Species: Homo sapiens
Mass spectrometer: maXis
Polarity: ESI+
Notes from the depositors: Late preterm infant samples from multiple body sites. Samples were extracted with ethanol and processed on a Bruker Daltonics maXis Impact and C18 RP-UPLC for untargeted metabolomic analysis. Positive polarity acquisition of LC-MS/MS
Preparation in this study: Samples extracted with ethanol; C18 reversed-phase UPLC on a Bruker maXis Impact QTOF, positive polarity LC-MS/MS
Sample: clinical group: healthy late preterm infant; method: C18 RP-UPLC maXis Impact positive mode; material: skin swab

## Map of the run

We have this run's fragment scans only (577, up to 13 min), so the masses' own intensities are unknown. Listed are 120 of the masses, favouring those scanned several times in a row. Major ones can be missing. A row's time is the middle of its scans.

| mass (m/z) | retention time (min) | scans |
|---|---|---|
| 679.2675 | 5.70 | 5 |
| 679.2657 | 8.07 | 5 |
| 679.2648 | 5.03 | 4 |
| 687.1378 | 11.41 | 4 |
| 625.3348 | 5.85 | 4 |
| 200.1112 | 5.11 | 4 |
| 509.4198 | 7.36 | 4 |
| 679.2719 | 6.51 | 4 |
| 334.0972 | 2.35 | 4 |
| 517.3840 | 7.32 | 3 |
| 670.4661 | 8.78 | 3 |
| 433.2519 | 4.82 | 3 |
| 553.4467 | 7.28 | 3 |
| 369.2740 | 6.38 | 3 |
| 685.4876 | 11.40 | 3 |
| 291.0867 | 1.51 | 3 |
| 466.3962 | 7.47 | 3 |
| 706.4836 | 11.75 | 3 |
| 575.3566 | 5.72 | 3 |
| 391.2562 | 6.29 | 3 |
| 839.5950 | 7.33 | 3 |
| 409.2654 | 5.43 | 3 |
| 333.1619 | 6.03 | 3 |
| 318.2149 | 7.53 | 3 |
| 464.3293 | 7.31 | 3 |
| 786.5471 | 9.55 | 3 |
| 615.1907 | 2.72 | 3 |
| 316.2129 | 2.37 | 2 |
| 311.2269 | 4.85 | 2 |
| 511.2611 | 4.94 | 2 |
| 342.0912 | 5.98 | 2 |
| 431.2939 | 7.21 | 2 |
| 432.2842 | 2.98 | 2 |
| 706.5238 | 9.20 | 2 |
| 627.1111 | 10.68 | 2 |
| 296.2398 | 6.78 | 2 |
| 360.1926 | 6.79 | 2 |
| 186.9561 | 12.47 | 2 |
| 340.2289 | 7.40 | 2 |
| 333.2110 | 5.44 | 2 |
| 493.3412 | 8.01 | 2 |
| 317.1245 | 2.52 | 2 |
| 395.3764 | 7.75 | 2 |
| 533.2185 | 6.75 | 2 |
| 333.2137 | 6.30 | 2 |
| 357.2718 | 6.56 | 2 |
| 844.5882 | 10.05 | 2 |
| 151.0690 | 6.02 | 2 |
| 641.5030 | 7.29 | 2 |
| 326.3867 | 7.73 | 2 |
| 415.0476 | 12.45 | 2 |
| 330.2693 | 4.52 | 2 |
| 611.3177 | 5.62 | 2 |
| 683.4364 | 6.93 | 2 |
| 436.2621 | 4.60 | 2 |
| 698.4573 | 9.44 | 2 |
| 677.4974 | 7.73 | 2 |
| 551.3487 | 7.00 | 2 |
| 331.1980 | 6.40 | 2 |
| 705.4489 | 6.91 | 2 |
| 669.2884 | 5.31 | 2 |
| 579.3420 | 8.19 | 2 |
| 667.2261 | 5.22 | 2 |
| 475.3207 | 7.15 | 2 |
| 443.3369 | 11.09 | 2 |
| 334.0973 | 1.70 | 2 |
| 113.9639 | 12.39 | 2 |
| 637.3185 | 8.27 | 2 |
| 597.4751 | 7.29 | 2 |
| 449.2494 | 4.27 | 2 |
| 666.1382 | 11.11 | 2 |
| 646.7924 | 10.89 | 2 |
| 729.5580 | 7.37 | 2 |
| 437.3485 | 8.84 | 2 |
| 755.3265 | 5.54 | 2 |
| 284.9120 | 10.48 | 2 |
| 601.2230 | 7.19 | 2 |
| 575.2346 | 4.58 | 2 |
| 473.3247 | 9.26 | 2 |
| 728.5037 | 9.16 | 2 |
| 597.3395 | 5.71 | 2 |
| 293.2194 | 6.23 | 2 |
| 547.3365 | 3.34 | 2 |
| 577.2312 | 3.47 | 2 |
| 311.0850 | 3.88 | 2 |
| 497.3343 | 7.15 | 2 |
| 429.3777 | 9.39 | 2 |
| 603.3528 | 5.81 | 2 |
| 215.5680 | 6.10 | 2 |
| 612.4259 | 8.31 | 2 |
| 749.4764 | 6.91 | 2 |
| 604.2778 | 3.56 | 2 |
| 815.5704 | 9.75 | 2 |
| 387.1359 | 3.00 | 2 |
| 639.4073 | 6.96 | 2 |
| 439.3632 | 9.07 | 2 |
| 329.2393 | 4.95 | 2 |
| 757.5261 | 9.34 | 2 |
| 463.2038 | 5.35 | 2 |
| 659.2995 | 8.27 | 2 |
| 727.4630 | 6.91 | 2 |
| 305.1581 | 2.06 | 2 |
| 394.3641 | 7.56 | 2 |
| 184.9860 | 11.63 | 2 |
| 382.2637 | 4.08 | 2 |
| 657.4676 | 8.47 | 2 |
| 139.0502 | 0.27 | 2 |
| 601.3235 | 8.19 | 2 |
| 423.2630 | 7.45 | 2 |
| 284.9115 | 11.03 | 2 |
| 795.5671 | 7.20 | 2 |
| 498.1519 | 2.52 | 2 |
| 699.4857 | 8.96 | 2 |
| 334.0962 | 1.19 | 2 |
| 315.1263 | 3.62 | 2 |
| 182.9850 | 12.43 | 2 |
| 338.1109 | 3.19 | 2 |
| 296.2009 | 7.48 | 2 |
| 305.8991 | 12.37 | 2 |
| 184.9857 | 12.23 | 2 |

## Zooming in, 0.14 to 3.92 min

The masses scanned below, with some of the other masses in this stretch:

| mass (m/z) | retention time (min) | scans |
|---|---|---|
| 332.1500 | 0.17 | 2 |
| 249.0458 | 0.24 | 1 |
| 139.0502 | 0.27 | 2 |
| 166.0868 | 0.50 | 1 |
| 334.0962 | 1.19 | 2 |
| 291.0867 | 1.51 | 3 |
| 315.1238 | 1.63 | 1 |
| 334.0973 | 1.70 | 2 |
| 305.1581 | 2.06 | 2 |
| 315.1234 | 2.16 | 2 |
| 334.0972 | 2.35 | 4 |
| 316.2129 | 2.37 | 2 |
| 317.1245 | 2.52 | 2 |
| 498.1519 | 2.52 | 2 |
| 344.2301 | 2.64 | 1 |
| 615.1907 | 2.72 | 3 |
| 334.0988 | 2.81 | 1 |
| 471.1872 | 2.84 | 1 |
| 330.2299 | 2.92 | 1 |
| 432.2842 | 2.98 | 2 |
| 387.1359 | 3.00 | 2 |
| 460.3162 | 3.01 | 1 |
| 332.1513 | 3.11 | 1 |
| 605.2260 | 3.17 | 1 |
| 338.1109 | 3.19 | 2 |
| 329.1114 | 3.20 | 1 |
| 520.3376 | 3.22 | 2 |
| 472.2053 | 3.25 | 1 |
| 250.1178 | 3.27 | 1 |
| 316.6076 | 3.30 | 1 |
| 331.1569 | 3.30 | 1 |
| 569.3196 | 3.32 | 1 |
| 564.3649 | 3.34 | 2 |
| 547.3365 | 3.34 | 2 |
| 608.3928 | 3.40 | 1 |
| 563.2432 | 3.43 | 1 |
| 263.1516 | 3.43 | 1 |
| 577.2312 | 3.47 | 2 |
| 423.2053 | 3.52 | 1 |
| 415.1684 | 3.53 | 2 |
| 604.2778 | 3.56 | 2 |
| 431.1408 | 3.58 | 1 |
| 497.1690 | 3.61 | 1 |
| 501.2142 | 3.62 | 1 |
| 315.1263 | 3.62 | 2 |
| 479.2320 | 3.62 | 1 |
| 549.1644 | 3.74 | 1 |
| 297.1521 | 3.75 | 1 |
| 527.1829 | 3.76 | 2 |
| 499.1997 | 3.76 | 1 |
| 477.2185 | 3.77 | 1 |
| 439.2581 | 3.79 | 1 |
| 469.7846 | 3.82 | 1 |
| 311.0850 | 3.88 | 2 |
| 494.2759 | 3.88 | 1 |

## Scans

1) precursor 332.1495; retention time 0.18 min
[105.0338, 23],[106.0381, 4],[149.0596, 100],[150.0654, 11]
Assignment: Best structure, with high confidence: Diethylene glycol dibenzoate, O=C(OCCOCCOC(=O)c1ccccc1)c1ccccc1 (C18H18O5, [M+NH4]+). (p = 0.97). Likely class: Benzene and substituted derivatives.
Peaks:
  149.0596 C9H9O2+
  105.0338 C7H5O+ benzoyl
Candidates for C18H18O5 [M+NH4]+, with the chance of each:
  97% Diethylene glycol dibenzoate, O=C(OCCOCCOC(=O)c1ccccc1)c1ccccc1
  3% none of these

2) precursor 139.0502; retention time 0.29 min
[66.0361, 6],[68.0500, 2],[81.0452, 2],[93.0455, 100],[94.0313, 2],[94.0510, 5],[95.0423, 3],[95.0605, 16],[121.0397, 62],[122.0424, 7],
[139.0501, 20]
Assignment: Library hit: Urocanic acid; C6H6N2O2; [M+H]+; O=C(O)C=Cc1c[nH]cn1. (Organoheterocyclic compounds > Azoles).
Peaks:
  139.0501 precursor
  121.0397 C6H5N2O+
  95.0605 C5H7N2+
  93.0455 C5H5N2+

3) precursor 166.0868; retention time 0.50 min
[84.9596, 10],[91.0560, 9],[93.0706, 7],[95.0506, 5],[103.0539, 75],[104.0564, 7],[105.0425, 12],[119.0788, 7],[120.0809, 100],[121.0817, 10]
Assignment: Level 2: Phenylalanine | C9H11NO2 | [M+H]+ | c1ccccc1CC(N)C(=O)O. Class: Carboxylic acids and derivatives.
Peaks:
  120.0809 C8H10N+ phenylalanine immonium
  103.0539 C8H7+
  95.0506 C6H7O+
  93.0706 C7H9+
  91.0560 C7H7+ benzyl/tropylium

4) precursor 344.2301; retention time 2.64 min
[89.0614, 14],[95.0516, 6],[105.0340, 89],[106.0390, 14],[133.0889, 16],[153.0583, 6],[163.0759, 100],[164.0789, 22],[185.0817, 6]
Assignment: Best structure, with high confidence: heptaethylene glycol, OCCOCCOCCOCCOCCOCCOCCO (C14H30O8, [M+NH4]+). (p = 0.95).
Peaks:
  185.0817 C9H13O4+
  163.0759 C10H11O2+
  105.0340 C7H5O+
  89.0614 C4H9O2+
Candidates for C14H30O8 [M+NH4]+, with the chance of each:
  95% heptaethylene glycol, OCCOCCOCCOCCOCCOCCOCCO
  5% none of these

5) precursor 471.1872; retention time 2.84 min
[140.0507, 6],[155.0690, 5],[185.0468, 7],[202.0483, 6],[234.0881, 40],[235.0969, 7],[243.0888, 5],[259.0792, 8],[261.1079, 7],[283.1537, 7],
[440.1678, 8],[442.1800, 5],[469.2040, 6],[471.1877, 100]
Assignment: Ion C20H32NaO11+, likely [M+Na]+ of C20H32O11; structure open. (p = 0.93).
Peaks:
  471.1877 precursor
  261.1079 C13H18NaO4+
  243.0888 C11H15O6+
  185.0468 C8H9O5+
Candidates for C20H32O11 [M+Na]+, with the chance of each:
  16% COc1cc(CCCO)cc(OC)c1OC(CO)COC1OC(CO)C(O)C(O)C1O (in silico)
  8% COc1cc(OC(CO)COC2OC(CO)C(O)C(O)C2O)c(OC)cc1CCCO
  76% none of these

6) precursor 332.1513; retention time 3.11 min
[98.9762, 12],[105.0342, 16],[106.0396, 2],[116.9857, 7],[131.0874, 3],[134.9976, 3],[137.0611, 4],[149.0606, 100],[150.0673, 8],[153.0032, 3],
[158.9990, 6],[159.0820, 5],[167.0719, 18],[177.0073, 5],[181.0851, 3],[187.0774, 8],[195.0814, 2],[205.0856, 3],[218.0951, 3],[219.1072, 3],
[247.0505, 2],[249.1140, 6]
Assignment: Ion formula probably C18H22NO5+. (p = 0.79).
Peaks:
  249.1140 C14H17O4+
  187.0774 C12H11O2+
  167.0719 C9H11O3+
  159.0820 C11H11O+
  149.0606 C9H9O2+
  105.0342 C7H5O+

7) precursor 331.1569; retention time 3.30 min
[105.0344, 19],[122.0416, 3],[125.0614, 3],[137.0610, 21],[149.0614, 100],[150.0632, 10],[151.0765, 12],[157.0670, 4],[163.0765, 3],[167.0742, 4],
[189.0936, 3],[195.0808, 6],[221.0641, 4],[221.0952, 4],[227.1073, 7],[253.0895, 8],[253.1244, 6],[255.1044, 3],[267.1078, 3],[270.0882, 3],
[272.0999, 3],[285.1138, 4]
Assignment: Ion C19H23O5+, likely [M+H]+ of C19H22O5; structure open. This scan alone may not settle the call. (p = 0.88).
Peaks:
  253.1244 C17H17O2+
  227.1073 C15H15O2+
  221.0952 C16H13O+
  195.0808 C14H11O+
  151.0765 C9H11O2+
  149.0614 C9H9O2+
  137.0610 C8H9O2+
  105.0344 C7H5O+

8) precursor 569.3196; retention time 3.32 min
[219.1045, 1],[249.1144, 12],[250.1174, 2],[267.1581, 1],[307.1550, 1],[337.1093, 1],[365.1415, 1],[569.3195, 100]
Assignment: Likely dodecaethylene glycol, OCCOCCOCCOCCOCCOCCOCCOCCOCCOCCOCCOCCO (C24H50O13, [M+Na]+). This ion alone may not settle the call. (p = 0.73).
Peaks:
  569.3195 precursor
  365.1415 C13H26NaO10+
  337.1093 C11H22NaO10+
  249.1144 C14H17O4+
  219.1045 C13H15O3+

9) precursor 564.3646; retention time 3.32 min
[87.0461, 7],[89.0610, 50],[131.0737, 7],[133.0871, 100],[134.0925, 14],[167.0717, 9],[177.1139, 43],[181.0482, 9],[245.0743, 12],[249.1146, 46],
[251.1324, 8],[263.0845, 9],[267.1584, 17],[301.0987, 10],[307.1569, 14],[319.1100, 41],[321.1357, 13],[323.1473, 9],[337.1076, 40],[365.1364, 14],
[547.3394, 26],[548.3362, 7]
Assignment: Elutes with scan 8, and together they fit one molecule, C24H50O13, as [M+Na]+ there and [M+NH4]+ here. The ion is then C24H54NO13+.
Peaks:
  547.3394 C24H51O13+
  267.1584 C15H23O4+
  249.1146 C14H17O4+
  181.0482 C9H9O4+
  177.1139 C8H17O4+
  167.0717 C9H11O3+
  133.0871 C6H13O3+
  89.0610 C4H9O2+
  87.0461 C4H7O2+

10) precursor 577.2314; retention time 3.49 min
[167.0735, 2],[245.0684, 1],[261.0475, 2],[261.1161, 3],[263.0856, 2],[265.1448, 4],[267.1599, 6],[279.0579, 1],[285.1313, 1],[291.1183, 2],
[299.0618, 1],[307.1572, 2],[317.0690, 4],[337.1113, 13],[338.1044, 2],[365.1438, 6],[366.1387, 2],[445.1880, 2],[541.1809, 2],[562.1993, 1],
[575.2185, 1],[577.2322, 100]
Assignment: Ion formula probably C27H38NaO12+. (p = 0.58).
Peaks:
  577.2322 precursor
  307.1572 C17H23O5+
  265.1448 C15H21O4+
  261.0475 C6H13O11+
  245.0684 C10H13O7+
Candidates for C27H38O12 [M+Na]+, with the chance of each:
  44% Ssioriside, COc1cc(CC(CO)C(COC2OCC(O)C(O)C2O)Cc2cc(OC)c(O)c(OC)c2)cc(OC)c1O
  56% none of these

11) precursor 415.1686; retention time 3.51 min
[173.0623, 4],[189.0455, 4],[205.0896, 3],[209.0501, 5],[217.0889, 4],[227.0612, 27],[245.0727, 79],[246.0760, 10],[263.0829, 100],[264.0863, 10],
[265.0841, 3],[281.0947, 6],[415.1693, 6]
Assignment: Tentative formulas, best first: C22H27N2O4S+ 0.46.

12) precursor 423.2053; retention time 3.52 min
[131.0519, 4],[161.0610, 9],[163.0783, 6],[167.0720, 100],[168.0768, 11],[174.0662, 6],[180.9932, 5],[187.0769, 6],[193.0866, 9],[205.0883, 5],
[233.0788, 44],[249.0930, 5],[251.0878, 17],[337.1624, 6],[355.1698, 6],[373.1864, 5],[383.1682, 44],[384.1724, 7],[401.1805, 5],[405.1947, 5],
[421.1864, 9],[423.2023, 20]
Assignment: [M+H]+ of C22H30O8; best candidate, uncertain: 5,5'-Dimethoxysecoisolariciresinol, COc1cc(CC(CO)C(CO)Cc2cc(OC)c(O)c(OC)c2)cc(OC)c1O. This scan alone may not settle the call. (p = 0.51).
Peaks:
  423.2023 precursor
  405.1947 C22H29O7+
  383.1682 C19H27O8+
  373.1864 C18H29O8+
  337.1624 C18H25O6+
  233.0788 C13H13O4+
  205.0883 C12H13O3+
  193.0866 C11H13O3+
  187.0769 C12H11O2+
  167.0720 C9H11O3+
  161.0610 C10H9O2+
Candidates for C22H30O8 [M+H]+, with the chance of each:
  51% 5,5'-Dimethoxysecoisolariciresinol, COc1cc(CC(CO)C(CO)Cc2cc(OC)c(O)c(OC)c2)cc(OC)c1O
  3% COc1cc(CC(O)C(O)CC(O)CCc2cc(OC)c(O)c(OC)c2)ccc1O
  46% none of these

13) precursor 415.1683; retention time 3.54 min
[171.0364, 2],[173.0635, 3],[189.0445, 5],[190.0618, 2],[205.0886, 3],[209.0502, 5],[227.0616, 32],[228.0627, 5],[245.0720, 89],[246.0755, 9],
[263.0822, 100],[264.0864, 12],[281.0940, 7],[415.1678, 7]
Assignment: Ion formula probably C30H23O2+. Possibly formed in the source. Much of the strong signal is not assigned to this ion.

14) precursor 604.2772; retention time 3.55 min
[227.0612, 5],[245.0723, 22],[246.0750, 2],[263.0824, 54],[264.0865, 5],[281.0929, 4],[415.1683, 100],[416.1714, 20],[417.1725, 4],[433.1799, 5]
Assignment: Ion C30H39N5NaO7+, likely [M+Na]+ of C30H39N5O7; structure open. This ion alone may not settle the call. (p = 0.73)

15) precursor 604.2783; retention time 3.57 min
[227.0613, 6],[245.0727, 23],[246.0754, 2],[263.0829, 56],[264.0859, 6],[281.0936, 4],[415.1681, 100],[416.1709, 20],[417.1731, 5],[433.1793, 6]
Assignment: Ion formula probably C30H39N5NaO7+. This ion alone may not settle the call. (p = 0.71)

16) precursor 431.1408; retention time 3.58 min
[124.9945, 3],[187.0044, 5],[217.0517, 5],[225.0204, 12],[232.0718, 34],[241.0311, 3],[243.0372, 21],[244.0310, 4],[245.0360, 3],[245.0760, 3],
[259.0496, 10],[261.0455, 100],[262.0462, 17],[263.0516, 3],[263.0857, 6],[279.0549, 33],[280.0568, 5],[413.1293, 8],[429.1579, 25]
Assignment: Reads as iron adduct ion (FeC18H31O8+). (p = 0.68)

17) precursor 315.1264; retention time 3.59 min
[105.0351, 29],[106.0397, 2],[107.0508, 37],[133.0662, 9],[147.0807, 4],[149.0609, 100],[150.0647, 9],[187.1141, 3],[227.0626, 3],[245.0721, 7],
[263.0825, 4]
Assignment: Best structure, with high confidence: Diethylene glycol dibenzoate, O=C(OCCOCCOC(=O)c1ccccc1)c1ccccc1 (C18H18O5, [M+H]+). (p = 0.91). Likely class: Benzene and substituted derivatives.
Peaks:
  149.0609 C9H9O2+
  147.0807 C10H11O+
  133.0662 C9H9O+
  107.0508 C7H7O+
  105.0351 C7H5O+ benzoyl
Candidates for C18H18O5 [M+H]+, with the chance of each:
  91% Diethylene glycol dibenzoate, O=C(OCCOCCOC(=O)c1ccccc1)c1ccccc1
  9% none of these

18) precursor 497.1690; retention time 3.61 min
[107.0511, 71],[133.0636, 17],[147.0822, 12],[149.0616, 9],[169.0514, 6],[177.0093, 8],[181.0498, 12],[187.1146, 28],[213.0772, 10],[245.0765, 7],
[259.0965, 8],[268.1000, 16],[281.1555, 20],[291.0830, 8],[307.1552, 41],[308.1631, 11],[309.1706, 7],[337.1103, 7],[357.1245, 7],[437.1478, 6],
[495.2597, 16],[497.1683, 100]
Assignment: Ion formula probably C23H29O12+. This scan alone may not settle the call. (p = 0.66).
Peaks:
  497.1683 precursor
  437.1478 C21H25O10+
  309.1706 C17H25O5+
  307.1552 C17H23O5+
  281.1555 C19H21O2+
  259.0965 C15H15O4+
  213.0772 C10H13O5+
  181.0498 C9H9O4+
  169.0514 C8H9O4+
  149.0616 C9H9O2+
  147.0822 C10H11O+
  133.0636 C9H9O+
  107.0511 C7H7O+

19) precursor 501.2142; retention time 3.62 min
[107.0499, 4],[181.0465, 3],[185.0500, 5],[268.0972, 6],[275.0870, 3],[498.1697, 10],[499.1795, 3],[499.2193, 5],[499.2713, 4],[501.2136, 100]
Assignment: Ion formula probably C25H34NaO9+. This scan alone may not settle the call.

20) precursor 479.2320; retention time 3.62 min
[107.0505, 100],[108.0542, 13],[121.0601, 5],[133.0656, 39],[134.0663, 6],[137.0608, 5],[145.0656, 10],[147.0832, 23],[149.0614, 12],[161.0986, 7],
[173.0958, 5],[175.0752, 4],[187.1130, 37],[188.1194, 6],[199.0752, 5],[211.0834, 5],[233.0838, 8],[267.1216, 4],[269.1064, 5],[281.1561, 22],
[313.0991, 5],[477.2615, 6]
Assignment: Tentatively OCC1OC(OC(CCc2ccc(O)cc2)CC(O)CCc2ccc(O)cc2)C(O)C(O)C1O or a related isomer (C25H34O9, [M+H]+). (p = 0.58).
Peaks:
  281.1561 C19H21O2+
  267.1216 C14H19O5+
  233.0838 C13H13O4+
  211.0834 C7H15O7+
  199.0752 C13H11O2+
  187.1130 C13H15O+
  175.0752 C11H11O2+
  173.0958 C12H13O+
  149.0614 C9H9O2+
  145.0656 C10H9O+
  137.0608 C8H9O2+
  133.0656 C9H9O+
  107.0505 C7H7O+

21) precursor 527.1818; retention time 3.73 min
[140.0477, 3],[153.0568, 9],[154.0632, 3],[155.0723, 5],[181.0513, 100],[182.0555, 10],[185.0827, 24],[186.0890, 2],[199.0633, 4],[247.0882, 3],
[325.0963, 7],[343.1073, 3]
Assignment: Tentatively COc1cc(C(=O)OCC2OC(Oc3cc(OC)c(OC)c(OC)c3)C(O)C(O)C2O)cc(OC)c1O or a related isomer (C24H30O13, [M+H]+). (p = 0.53). Likely class: Tannins.
Peaks:
  185.0827 C9H13O4+
  181.0513 C9H9O4+
  155.0723 C8H11O3+
  153.0568 C8H9O3+
Candidates for C24H30O13 [M+H]+, with the chance of each:
  12% COc1cc(C(=O)OCC2OC(Oc3cc(OC)c(OC)c(OC)c3)C(O)C(O)C2O)cc(OC)c1O
  4% COc1cc(OC)c(OC2OC(COC(=O)c3cc(OC)c(O)c(OC)c3)C(O)C(O)C2O)c(OC)c1 (in silico)
  84% none of these

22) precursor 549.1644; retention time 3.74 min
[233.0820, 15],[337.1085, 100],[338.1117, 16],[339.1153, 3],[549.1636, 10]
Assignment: Appears at about the same time as scan 21, and the two masses fit one molecule, C24H30O13, as [M+H]+ there and [M+Na]+ here. Tentatively COc1cc(C(=O)OCC2OC(Oc3cc(OC)c(OC)c(OC)c3)C(O)C(O)C2O)cc(OC)c1O or a related isomer (C24H30O13, [M+Na]+). This ion alone may not settle the call. (p = 0.51).
Peaks:
  549.1636 precursor
  233.0820 C13H13O4+

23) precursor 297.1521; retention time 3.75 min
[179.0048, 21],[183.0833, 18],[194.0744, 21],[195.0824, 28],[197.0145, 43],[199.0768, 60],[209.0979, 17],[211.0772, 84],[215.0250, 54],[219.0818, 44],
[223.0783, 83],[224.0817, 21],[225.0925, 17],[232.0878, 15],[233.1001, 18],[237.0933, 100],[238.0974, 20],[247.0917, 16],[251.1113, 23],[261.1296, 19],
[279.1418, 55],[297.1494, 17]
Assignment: Ion C19H21O3+, likely [M+H]+ of C19H20O3; structure open. (p = 0.85).
Peaks:
  297.1494 precursor
  261.1296 C19H17O+
  237.0933 C16H13O2+
  225.0925 C15H13O2+
  223.0783 C15H11O2+
  219.0818 C16H11O+
  211.0772 C14H11O2+
  209.0979 C15H13O+
  199.0768 C13H11O2+
  195.0824 C14H11O+

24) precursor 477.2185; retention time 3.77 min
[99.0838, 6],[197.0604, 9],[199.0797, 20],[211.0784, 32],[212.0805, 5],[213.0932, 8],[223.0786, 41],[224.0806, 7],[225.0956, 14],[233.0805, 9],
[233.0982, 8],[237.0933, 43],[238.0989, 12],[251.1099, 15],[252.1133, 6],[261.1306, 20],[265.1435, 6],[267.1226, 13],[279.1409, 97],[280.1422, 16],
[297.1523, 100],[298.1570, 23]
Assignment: Ion C25H33O9+, likely [M+H]+ of C25H32O9; structure open. This scan alone may not settle the call. (p = 0.74).
Peaks:
  279.1409 C19H19O2+
  267.1226 C14H19O5+
  265.1435 C15H21O4+
  261.1306 C19H17O+
  251.1099 C17H15O2+
  237.0933 C16H13O2+
  233.0982 C17H13O+
  233.0805 C13H13O4+
  225.0956 C8H17O7+
  213.0932 C14H13O2+
  199.0797 C6H15O7+
  197.0604 C13H9O2+

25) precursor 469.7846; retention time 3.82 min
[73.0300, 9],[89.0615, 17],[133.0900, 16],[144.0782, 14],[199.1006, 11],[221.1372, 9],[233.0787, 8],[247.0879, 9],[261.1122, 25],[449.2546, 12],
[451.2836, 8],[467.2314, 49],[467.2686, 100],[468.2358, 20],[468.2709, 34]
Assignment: Low-mass fragments fit 89.0615 C4H9O2+, 73.0300 C3H5O2+.

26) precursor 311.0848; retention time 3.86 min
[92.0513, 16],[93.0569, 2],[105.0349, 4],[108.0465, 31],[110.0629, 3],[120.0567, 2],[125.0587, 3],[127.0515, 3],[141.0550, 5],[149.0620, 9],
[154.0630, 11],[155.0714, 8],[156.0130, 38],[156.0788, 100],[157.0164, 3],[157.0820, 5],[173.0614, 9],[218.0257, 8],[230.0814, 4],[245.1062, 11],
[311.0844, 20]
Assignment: Tentatively Sulfadimethoxine, COc1cc(NS(=O)(=O)c2ccc(N)cc2)nc(OC)n1 or a related isomer (C12H14N4O4S, [M+H]+). This scan alone may not settle the call. (p = 0.58).
Peaks:
  311.0844 precursor
  245.1062 C12H13N4O2+
  156.0130 C6H6NO2S+
  155.0714 C8H11O3+
  141.0550 C7H9O3+
Candidates for C12H14N4O4S [M+H]+, with the chance of each:
  20% Sulfadimethoxine, COc1cc(NS(=O)(=O)c2ccc(N)cc2)nc(OC)n1
  6% Sulfadoxine, COc1ncnc(NS(=O)(=O)c2ccc(N)cc2)c1OC
  74% none of these

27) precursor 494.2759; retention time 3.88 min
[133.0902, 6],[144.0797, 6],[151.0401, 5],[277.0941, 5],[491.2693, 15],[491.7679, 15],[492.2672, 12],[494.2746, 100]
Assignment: Ion formula probably C24H41NNaO8+. This ion alone may not settle the call.

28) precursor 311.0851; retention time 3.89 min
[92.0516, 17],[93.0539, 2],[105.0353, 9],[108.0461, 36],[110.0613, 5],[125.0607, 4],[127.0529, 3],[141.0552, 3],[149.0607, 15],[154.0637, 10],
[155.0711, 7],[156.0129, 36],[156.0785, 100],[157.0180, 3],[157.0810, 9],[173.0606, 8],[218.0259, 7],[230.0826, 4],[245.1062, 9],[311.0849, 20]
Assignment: [M+H]+ of C12H14N4O4S; best candidate, uncertain: Sulfadimethoxine, COc1cc(NS(=O)(=O)c2ccc(N)cc2)nc(OC)n1. This scan alone may not settle the call. (p = 0.57).
Peaks:
  311.0849 precursor
  245.1062 C12H13N4O2+
  156.0129 C6H6NO2S+
  155.0711 C8H11O3+
  149.0607 C9H9O2+
  110.0613 C6H8NO+
Candidates for C12H14N4O4S [M+H]+, with the chance of each:
  57% Sulfadimethoxine, COc1cc(NS(=O)(=O)c2ccc(N)cc2)nc(OC)n1
  7% sulphamoprine, COc1cc(OC)nc(NS(=O)(=O)c2ccc(N)cc2)n1
  4% Sulfadoxine, COc1ncnc(NS(=O)(=O)c2ccc(N)cc2)c1OC
  32% none of these

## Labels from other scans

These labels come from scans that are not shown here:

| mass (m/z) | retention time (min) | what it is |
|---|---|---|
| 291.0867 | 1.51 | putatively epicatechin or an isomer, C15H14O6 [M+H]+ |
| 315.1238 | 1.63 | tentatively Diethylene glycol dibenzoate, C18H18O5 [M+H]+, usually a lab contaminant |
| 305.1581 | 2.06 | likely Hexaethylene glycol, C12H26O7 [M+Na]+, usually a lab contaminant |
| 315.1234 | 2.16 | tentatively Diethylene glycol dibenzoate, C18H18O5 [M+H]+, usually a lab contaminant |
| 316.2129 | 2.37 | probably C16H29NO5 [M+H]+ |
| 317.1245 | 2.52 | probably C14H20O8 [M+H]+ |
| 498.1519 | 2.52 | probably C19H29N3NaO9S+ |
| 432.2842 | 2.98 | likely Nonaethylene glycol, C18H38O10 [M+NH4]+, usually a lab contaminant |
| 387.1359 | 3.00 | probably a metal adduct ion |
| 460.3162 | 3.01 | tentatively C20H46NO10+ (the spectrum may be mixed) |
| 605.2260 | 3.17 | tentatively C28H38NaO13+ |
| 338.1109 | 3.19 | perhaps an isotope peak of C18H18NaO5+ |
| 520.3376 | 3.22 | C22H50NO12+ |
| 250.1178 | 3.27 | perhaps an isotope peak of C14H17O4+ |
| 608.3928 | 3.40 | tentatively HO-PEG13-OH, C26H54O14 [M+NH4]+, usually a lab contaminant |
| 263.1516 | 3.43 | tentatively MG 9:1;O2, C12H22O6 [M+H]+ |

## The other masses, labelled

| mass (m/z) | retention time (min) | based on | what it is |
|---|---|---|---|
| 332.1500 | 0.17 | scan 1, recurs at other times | Diethylene glycol dibenzoate, C18H18O5 [M+NH4]+, usually a lab contaminant (perhaps background, or a peak's tail) |
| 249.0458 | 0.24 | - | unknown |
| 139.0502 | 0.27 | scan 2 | putatively Urocanic acid, C6H6N2O2 [M+H]+ |
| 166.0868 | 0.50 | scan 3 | putatively Phenylalanine, C9H11NO2 [M+H]+ |
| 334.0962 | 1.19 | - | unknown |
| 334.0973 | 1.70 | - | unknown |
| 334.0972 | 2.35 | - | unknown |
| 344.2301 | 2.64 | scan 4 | heptaethylene glycol, C14H30O8 [M+NH4]+, usually a lab contaminant |
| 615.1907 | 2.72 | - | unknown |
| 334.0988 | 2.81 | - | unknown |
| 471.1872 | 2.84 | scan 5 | probably C20H32O11 [M+Na]+ |
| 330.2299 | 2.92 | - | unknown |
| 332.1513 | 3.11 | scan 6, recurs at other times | tentatively C18H22NO5+ (perhaps background, or a peak's tail) |
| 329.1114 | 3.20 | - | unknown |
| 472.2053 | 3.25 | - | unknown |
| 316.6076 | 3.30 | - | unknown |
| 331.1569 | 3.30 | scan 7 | probably C19H22O5 [M+H]+ |
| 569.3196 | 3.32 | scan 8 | likely dodecaethylene glycol, C24H50O13 [M+Na]+, usually a lab contaminant |
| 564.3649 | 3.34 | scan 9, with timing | probably [M+NH4]+ of the molecule that gives 569.3196 (likely dodecaethylene glycol), usually a lab contaminant |
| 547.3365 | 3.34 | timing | probably [M+H]+ of the molecule that gives 569.3196 (likely dodecaethylene glycol), usually a lab contaminant |
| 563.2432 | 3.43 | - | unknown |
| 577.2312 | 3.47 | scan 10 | tentatively C27H38NaO12+ |
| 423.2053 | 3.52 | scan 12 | tentatively 5,5'-Dimethoxysecoisolariciresinol, C22H30O8 [M+H]+ |
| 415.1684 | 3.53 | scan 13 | tentatively C30H23O2+ (the spectrum may be mixed) |
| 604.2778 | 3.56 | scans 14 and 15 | probably C30H39N5O7 [M+Na]+ |
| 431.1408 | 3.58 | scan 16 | probably an iron adduct ion |
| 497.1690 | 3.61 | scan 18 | tentatively C23H29O12+ |
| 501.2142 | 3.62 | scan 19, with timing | probably [M+Na]+ of the molecule that gives 479.2320 (C25H34O9) |
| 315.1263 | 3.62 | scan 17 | Diethylene glycol dibenzoate, C18H18O5 [M+H]+, usually a lab contaminant |
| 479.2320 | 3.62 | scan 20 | tentatively OCC1OC(OC(CCc2ccc(O)cc2)CC(O)CCc2ccc(O)cc2)C(O)C(O)C1O or an isomer, C25H34O9 [M+H]+ |
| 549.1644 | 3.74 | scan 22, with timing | probably [M+Na]+ of the molecule that gives 527.1829 (C24H30O13) |
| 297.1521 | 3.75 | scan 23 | probably C19H20O3 [M+H]+ |
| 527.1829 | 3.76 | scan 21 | tentatively COc1cc(C(=O)OCC2OC(Oc3cc(OC)c(OC)c(OC)c3)C(O)C(O)C2O)cc(OC)c1O or an isomer, C24H30O13 [M+H]+ |
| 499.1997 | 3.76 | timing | probably [M+Na]+ of the molecule that gives 477.2185 (C25H32O9) |
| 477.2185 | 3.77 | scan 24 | probably C25H32O9 [M+H]+ |
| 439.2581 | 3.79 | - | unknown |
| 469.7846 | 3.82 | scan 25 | unknown |
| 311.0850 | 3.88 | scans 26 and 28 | tentatively Sulfadimethoxine or an isomer, C12H14N4O4S [M+H]+, often an added standard |
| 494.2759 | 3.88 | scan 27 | tentatively C24H41NNaO8+ |

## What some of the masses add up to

- At 3.32 min, 3 masses probably come from one molecule, likely dodecaethylene glycol (C24H50O13), usually a lab contaminant: 569.3196 [M+Na]+, 547.3365 [M+H]+ and 564.3649 [M+NH4]+.
- At 3.62 min, 2 masses probably come from one molecule, tentatively OCC1OC(OC(CCc2ccc(O)cc2)CC(O)CCc2ccc(O)cc2)C(O)C(O)C1O or an isomer (C25H34O9): 479.2320 [M+H]+ and 501.2142 [M+Na]+.
- At 3.76 min, 2 masses probably come from one molecule, tentatively COc1cc(C(=O)OCC2OC(Oc3cc(OC)c(OC)c(OC)c3)C(O)C(O)C2O)cc(OC)c1O or an isomer (C24H30O13): 527.1829 [M+H]+ and 549.1644 [M+Na]+.
- At 3.77 min, 2 masses probably come from one molecule, C25H32O9: 477.2185 [M+H]+ and 499.1997 [M+Na]+.